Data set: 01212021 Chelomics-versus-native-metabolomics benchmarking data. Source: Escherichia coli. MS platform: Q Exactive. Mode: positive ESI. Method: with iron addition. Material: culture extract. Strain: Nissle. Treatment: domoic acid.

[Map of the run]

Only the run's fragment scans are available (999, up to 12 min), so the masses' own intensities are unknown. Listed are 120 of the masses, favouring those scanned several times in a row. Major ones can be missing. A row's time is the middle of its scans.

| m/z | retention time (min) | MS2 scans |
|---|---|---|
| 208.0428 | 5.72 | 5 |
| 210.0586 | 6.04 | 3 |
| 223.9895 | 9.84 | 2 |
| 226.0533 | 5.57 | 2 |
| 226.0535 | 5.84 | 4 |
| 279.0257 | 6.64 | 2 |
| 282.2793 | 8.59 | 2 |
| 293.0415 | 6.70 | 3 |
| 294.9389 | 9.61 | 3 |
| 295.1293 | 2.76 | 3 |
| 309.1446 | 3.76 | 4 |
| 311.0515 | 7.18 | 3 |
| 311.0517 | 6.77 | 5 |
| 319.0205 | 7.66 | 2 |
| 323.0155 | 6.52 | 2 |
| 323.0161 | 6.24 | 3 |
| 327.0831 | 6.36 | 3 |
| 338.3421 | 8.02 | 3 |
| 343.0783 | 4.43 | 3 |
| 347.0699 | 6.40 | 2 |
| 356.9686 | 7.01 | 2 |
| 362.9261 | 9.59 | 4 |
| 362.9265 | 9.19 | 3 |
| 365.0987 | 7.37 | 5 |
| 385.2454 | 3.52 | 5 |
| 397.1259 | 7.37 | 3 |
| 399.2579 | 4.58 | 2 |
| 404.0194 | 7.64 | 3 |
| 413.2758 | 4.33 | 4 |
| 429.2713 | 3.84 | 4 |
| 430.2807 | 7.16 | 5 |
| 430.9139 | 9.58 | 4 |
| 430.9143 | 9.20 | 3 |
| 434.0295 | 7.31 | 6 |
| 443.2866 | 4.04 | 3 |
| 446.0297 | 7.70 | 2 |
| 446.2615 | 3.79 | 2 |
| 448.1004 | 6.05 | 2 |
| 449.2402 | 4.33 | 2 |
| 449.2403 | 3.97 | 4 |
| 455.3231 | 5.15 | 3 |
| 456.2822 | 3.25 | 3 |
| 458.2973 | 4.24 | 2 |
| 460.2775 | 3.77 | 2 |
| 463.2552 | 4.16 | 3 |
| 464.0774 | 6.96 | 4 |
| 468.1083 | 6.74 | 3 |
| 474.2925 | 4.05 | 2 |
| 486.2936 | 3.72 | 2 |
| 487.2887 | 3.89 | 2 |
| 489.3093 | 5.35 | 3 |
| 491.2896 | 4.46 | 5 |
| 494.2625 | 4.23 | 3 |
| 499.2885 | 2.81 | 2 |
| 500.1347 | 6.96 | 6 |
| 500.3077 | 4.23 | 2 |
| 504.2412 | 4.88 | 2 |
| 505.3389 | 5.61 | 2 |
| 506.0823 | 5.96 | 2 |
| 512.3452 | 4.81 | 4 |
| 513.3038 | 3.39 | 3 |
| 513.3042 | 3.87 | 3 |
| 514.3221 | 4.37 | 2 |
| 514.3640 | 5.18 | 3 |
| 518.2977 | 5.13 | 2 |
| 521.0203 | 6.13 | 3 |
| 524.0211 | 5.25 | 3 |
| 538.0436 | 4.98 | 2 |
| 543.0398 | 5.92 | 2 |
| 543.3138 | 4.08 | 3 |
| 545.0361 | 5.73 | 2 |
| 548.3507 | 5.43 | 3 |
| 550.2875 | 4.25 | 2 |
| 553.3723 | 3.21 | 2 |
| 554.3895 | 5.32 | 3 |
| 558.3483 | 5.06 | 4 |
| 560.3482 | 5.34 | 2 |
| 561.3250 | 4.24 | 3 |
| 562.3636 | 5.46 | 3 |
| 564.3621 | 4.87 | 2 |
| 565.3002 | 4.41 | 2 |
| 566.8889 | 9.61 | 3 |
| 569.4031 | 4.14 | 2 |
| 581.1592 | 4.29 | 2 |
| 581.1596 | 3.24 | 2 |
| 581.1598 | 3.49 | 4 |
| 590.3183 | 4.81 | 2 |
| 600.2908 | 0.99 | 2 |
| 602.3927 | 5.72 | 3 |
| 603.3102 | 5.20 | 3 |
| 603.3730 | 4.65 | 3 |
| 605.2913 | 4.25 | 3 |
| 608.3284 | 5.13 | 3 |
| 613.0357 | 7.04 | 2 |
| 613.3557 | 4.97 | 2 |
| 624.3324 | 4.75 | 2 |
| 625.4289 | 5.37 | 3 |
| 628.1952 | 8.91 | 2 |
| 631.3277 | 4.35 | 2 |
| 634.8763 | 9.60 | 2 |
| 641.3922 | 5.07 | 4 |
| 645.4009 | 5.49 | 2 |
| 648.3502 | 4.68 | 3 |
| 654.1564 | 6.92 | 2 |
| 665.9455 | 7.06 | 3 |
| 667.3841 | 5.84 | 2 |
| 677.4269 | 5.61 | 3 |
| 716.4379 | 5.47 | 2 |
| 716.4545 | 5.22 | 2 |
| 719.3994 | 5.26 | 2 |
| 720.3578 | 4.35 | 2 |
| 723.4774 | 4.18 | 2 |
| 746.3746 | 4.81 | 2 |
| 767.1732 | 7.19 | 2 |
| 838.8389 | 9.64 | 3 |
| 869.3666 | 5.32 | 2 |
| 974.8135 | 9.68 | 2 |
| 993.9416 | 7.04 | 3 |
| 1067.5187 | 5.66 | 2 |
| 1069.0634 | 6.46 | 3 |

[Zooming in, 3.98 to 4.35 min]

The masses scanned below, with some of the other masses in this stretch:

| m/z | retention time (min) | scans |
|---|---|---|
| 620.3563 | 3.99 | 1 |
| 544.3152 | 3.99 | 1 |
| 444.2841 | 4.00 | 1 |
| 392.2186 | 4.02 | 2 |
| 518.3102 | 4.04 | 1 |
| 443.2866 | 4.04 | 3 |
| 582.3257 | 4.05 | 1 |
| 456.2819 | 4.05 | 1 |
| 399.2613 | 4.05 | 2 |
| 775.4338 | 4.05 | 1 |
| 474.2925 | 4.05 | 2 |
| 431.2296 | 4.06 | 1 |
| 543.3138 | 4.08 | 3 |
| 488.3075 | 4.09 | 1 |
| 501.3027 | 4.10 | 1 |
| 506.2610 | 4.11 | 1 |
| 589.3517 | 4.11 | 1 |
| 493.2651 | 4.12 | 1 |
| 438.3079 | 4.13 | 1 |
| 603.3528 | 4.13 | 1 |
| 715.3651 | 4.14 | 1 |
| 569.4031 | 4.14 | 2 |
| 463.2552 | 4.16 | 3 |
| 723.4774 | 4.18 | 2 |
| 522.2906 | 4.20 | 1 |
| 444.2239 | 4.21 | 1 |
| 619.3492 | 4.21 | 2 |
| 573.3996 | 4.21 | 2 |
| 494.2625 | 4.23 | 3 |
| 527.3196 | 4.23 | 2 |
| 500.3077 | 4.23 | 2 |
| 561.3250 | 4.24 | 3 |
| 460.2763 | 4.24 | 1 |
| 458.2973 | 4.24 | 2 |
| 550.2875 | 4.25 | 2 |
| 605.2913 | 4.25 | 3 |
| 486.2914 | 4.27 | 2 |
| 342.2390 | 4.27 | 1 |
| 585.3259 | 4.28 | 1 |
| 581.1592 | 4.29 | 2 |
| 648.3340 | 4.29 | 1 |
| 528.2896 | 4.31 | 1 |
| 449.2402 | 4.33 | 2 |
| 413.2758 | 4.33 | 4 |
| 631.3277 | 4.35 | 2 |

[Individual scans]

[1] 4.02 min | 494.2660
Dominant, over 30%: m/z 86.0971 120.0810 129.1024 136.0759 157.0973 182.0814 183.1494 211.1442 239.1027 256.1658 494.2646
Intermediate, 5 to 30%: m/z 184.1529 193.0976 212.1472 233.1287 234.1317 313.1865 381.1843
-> Fragments with one fitting formula: 120.0810 C8H10N+, 86.0971 C5H12N+. Candidate ion formulas, none certain: C23H41N3NaO5S+ 0.15.

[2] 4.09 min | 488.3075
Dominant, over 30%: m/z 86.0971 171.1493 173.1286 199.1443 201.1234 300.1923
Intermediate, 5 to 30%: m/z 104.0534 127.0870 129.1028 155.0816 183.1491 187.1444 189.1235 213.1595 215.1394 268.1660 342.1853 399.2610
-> Ion formula probably C22H42N5O7+. This ion alone may not settle the call.

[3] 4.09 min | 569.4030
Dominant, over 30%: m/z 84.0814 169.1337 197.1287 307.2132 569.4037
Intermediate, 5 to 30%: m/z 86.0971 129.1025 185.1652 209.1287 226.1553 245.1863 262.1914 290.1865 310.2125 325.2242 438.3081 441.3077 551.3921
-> Ion C28H53N6O6+, likely [M+H]+ of C28H52N6O6; structure open.

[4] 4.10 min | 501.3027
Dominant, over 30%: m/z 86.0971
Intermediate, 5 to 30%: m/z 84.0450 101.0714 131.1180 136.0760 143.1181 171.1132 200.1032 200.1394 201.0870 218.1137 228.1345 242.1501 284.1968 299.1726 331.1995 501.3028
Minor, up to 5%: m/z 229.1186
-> Fragment formulas: 242.1501 C11H20N3O3+, 200.1032 C8H14N3O3+, 86.0971 C5H12N+. Ion C22H41N6O7+, likely [M+H]+ of C22H40N6O7; structure open.

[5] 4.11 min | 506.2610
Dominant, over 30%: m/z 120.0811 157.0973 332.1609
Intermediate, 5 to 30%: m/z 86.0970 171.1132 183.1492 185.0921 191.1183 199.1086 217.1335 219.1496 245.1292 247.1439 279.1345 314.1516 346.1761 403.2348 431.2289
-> Losses from the precursor: C2H5NO2 to 431.2289. Ion formula probably C22H37N5NaO7+. This ion alone may not settle the call.

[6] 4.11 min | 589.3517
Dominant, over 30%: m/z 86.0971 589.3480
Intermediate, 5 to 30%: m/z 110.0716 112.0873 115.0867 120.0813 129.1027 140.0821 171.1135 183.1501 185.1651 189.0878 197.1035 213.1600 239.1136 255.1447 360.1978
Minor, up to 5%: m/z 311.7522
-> Fragments with one fitting formula: 140.0821 C6H10N3O+, 120.0813 C8H10N+, 115.0867 C5H11N2O+, 110.0716 C5H8N3+, 86.0971 C5H12N+.

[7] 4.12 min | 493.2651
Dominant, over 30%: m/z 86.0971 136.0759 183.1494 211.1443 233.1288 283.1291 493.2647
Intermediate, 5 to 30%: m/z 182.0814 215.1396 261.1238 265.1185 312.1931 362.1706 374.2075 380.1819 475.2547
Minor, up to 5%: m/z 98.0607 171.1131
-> Ion C24H37N4O7+, likely [M+H]+ of C24H36N4O7; structure open. Likely class: Polypeptides.
Ranked candidates for C24H36N4O7 [M+H]+: CC(C)CC(N)C(=O)N1CCCC1C(=O)NC(Cc1ccc(O)cc1)C(=O)NC(C(=O)O)C(C)O (in silico), p=0.09; CCC(C)C(N)C(=O)N1CCCC1C(=O)NC(Cc1ccc(O)cc1)C(=O)NC(C(=O)O)C(C)O (in silico), p=0.04; other, p=0.87

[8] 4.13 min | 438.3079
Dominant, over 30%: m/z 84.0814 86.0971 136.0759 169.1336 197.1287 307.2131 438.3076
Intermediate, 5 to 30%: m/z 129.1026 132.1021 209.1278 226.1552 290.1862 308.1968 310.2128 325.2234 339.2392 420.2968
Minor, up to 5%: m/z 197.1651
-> The ion is C22H40N5O4+.

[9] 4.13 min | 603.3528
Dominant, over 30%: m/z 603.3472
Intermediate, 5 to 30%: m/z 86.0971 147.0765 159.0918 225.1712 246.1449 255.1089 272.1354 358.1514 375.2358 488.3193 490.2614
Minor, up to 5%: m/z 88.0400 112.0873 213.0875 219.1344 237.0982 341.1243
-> Fragments with one fitting formula: 159.0918 C10H11N2+, 147.0765 C5H11N2O3+, 112.0873 C5H10N3+, 88.0400 C3H6NO2+, 86.0971 C5H12N+.

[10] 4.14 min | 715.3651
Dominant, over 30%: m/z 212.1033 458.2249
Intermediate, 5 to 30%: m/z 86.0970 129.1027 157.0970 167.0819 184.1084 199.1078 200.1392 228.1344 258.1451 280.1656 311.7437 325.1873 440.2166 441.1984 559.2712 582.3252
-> Peaks explained: 212.1033 C9H14N3O3+, 200.1392 C9H18N3O2+, 167.0819 C8H11N2O2+, 129.1027 C6H13N2O+. Ion C30H51N8O12+, likely [M+H]+ of C30H50N8O12; structure open. Likely class: Peptidomimetics.

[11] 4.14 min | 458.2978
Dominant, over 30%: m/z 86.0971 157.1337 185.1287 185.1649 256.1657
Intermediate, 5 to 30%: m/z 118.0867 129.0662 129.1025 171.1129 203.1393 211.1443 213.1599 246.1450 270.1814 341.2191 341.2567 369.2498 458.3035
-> Fragments: 256.1657 C12H22N3O3+, 185.1287 C9H17N2O2+, 157.1337 C8H17N2O+, 86.0971 C5H12N+. Ion C21H40N5O6+, likely [M+H]+ of C21H39N5O6; structure open. Likely class: Polypeptides.

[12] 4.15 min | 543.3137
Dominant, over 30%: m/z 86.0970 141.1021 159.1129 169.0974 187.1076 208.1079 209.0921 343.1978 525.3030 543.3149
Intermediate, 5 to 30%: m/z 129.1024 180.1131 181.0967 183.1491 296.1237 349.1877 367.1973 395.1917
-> Losses from the precursor: H2O to 525.3030. Fragment formulas: 525.3030 C24H41N6O7+, 343.1978 C15H27N4O5+, 169.0974 C8H13N2O2+, 159.1129 C7H15N2O2+, 141.1021 C7H13N2O+, 86.0970 C5H12N+. Ion C24H43N6O8+, likely [M+H]+ of C24H42N6O8; structure open.

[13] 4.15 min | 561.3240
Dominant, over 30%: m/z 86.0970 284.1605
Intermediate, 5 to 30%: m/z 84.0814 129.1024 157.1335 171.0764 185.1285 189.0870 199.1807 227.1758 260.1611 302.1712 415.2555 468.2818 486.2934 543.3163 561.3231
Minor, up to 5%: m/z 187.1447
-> Fragment formulas: 302.1712 C13H24N3O5+, 171.0764 C7H11N2O3+, 86.0970 C5H12N+. Ion C24H45N6O9+, likely [M+H]+ of C24H44N6O9; structure open. Likely class: Carboxylic acids and derivatives.

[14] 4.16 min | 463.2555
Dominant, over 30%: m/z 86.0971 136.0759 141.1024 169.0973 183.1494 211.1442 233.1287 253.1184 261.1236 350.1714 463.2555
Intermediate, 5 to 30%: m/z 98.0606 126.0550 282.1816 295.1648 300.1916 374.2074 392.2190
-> Ion C23H35N4O6+, likely [M+H]+ of C23H34N4O6; structure open. Likely class: Polypeptides.

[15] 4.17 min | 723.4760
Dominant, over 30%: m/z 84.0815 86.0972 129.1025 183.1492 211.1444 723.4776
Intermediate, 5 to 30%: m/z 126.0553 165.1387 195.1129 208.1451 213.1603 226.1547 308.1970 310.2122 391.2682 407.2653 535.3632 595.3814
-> Fragments with one fitting formula: 165.1387 C10H17N2+, 126.0553 C6H8NO2+, 86.0972 C5H12N+, 84.0815 C5H10N+.

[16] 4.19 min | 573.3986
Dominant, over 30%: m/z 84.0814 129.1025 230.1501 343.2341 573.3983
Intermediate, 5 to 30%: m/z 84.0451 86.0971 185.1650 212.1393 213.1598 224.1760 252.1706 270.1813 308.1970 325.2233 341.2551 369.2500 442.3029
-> Ion C27H53N6O7+, likely [M+H]+ of C27H52N6O7; structure open. Likely class: Carboxylic acids and derivatives.

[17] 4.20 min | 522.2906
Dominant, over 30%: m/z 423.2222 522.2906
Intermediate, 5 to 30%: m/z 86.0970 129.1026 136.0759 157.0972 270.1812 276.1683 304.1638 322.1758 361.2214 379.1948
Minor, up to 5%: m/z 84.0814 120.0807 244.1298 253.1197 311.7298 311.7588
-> Ion C23H41N5NaO7+, likely [M+Na]+ of C23H41N5O7; structure open. Likely class: Polypeptides. This ion alone may not settle the call.

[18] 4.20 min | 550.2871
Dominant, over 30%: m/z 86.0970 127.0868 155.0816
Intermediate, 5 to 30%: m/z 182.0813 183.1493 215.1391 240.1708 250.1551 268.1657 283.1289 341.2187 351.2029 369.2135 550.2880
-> Ion C26H40N5O8+, likely [M+H]+ of C26H39N5O8; structure open. Likely class: Polypeptides.

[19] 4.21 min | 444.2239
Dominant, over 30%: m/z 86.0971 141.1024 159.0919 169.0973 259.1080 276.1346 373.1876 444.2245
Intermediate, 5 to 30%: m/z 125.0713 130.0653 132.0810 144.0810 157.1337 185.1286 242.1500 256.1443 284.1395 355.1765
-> Peaks explained: 159.0919 C10H11N2+, 141.1024 C7H13N2O+. Ion C22H30N5O5+, likely [M+H]+ of C22H29N5O5; structure open. Likely class: Polypeptides.
Ranked candidates for C22H29N5O5 [M+H]+: CC(N)C(=O)N1CCCC1C(=O)NC(Cc1c[nH]c2ccccc12)C(=O)NC(C)C(=O)O (in silico), p=0.21; other, p=0.79

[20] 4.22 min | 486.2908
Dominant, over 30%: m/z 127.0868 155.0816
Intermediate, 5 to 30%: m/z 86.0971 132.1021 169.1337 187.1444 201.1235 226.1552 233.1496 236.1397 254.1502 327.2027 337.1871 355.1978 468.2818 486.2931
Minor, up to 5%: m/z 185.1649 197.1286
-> Ion C22H40N5O7+, likely [M+H]+ of C22H39N5O7; structure open.

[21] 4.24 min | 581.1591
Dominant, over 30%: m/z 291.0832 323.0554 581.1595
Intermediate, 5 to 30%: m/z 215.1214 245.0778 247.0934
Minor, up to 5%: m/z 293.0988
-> Possibly a dimer of the ion at 291.0832. Candidate ion formulas, none certain: C29H29N2O9S+ 0.45.

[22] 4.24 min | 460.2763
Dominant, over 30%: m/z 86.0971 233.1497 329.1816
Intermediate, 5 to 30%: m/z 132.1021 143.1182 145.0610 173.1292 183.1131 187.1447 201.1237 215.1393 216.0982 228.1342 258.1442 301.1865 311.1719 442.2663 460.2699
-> Losses from the precursor: H2O to 442.2663. Ion C20H38N5O7+, likely [M+H]+ of C20H37N5O7; structure open.

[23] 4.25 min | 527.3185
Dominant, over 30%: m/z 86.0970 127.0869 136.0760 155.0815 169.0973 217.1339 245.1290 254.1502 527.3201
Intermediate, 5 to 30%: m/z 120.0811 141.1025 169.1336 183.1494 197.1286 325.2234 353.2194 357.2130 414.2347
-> Ion formula probably C24H43N6O7+. This ion alone may not settle the call.

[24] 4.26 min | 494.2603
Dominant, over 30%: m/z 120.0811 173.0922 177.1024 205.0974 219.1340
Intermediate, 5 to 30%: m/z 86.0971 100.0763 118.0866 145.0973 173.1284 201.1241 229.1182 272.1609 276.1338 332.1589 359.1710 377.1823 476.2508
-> Losses from the precursor: H2O to 476.2508. Ion C23H36N5O7+, likely [M+H]+ of C23H35N5O7; structure open.
Ranked candidates for C23H35N5O7 [M+H]+: CC(NC(=O)C(Cc1ccccc1)NC(=O)CN)C(=O)NC(C(=O)NC(C(=O)O)C(C)C)C(C)O (in silico), p=0.15; other, p=0.85

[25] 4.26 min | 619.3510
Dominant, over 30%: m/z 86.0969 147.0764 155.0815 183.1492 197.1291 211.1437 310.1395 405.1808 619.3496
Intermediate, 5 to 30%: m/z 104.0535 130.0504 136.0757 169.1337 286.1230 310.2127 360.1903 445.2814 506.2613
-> Fragments with one fitting formula: 147.0764 C5H11N2O3+, 130.0504 C5H8NO3+, 86.0969 C5H12N+.

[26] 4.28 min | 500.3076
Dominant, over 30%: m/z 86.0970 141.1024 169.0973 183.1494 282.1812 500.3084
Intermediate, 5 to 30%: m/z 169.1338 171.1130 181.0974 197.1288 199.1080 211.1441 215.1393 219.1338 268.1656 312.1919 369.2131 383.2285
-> Appears at about the same time as scan 17, and the two masses fit one molecule, C23H41N5O7, as [M+Na]+ there and [M+H]+ here. So this ion is probably C23H42N5O7+.

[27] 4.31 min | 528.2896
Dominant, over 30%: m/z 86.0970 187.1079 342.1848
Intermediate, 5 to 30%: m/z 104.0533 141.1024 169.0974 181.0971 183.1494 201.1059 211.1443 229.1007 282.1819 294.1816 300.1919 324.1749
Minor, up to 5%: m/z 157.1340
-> Fragments with one fitting formula: 86.0970 C5H12N+. Candidate ion formulas, none certain: C29H42N3O4S+ 0.30.

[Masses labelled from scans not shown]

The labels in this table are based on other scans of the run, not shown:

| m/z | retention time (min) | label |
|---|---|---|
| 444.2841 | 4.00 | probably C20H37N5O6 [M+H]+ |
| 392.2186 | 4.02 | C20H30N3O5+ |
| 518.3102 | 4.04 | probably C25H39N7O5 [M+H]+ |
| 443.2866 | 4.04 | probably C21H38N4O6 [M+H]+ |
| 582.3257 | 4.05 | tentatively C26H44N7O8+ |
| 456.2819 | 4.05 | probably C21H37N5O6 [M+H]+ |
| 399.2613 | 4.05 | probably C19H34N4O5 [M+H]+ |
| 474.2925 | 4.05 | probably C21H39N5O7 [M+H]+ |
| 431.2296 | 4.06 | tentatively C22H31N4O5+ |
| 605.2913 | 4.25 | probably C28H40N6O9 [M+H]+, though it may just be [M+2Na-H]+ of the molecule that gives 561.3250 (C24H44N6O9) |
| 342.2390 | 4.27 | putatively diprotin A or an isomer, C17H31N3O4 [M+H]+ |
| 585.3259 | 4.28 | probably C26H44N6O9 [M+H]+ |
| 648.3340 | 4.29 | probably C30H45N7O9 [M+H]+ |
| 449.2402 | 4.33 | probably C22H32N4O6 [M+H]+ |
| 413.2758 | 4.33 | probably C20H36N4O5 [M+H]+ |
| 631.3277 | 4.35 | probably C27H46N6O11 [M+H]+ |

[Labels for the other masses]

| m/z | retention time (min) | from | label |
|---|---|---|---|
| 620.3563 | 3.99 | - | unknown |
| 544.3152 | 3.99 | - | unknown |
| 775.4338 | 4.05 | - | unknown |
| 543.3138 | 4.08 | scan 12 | probably C24H42N6O8 [M+H]+ |
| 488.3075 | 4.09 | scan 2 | tentatively C22H42N5O7+ |
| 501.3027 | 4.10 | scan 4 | probably C22H40N6O7 [M+H]+ |
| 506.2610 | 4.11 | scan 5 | tentatively C22H37N5NaO7+ |
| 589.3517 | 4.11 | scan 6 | unknown |
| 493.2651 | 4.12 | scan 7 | probably C24H36N4O7 [M+H]+ |
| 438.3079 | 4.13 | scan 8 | C22H40N5O4+ |
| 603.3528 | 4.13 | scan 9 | unknown |
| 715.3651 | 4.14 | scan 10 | probably C30H50N8O12 [M+H]+ |
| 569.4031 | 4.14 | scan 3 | probably C28H52N6O6 [M+H]+ |
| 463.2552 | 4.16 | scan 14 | probably C23H34N4O6 [M+H]+ |
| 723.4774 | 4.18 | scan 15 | unknown |
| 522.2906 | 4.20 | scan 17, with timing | probably [M+Na]+ of the molecule that gives 500.3077 (C23H41N5O7) |
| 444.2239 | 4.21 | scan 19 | probably C22H29N5O5 [M+H]+ |
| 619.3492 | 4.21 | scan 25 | unknown |
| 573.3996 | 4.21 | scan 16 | probably C27H52N6O7 [M+H]+ |
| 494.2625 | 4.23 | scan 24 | probably C23H35N5O7 [M+H]+ |
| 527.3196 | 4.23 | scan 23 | tentatively C24H43N6O7+ |
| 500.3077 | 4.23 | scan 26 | probably C23H41N5O7 [M+H]+ |
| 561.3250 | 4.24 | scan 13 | probably C24H44N6O9 [M+H]+ |
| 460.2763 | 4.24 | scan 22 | probably C20H37N5O7 [M+H]+ |
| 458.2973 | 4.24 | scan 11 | probably C21H39N5O6 [M+H]+ |
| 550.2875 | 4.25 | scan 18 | probably C26H39N5O8 [M+H]+ |
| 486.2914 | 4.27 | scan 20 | probably C22H39N5O7 [M+H]+ |
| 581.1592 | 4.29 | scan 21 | unknown |
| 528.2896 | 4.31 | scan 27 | unknown |

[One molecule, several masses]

- At 4.23 min, 2 masses probably come from one molecule, C23H41N5O7: 500.3077 [M+H]+ and 522.2906 [M+Na]+.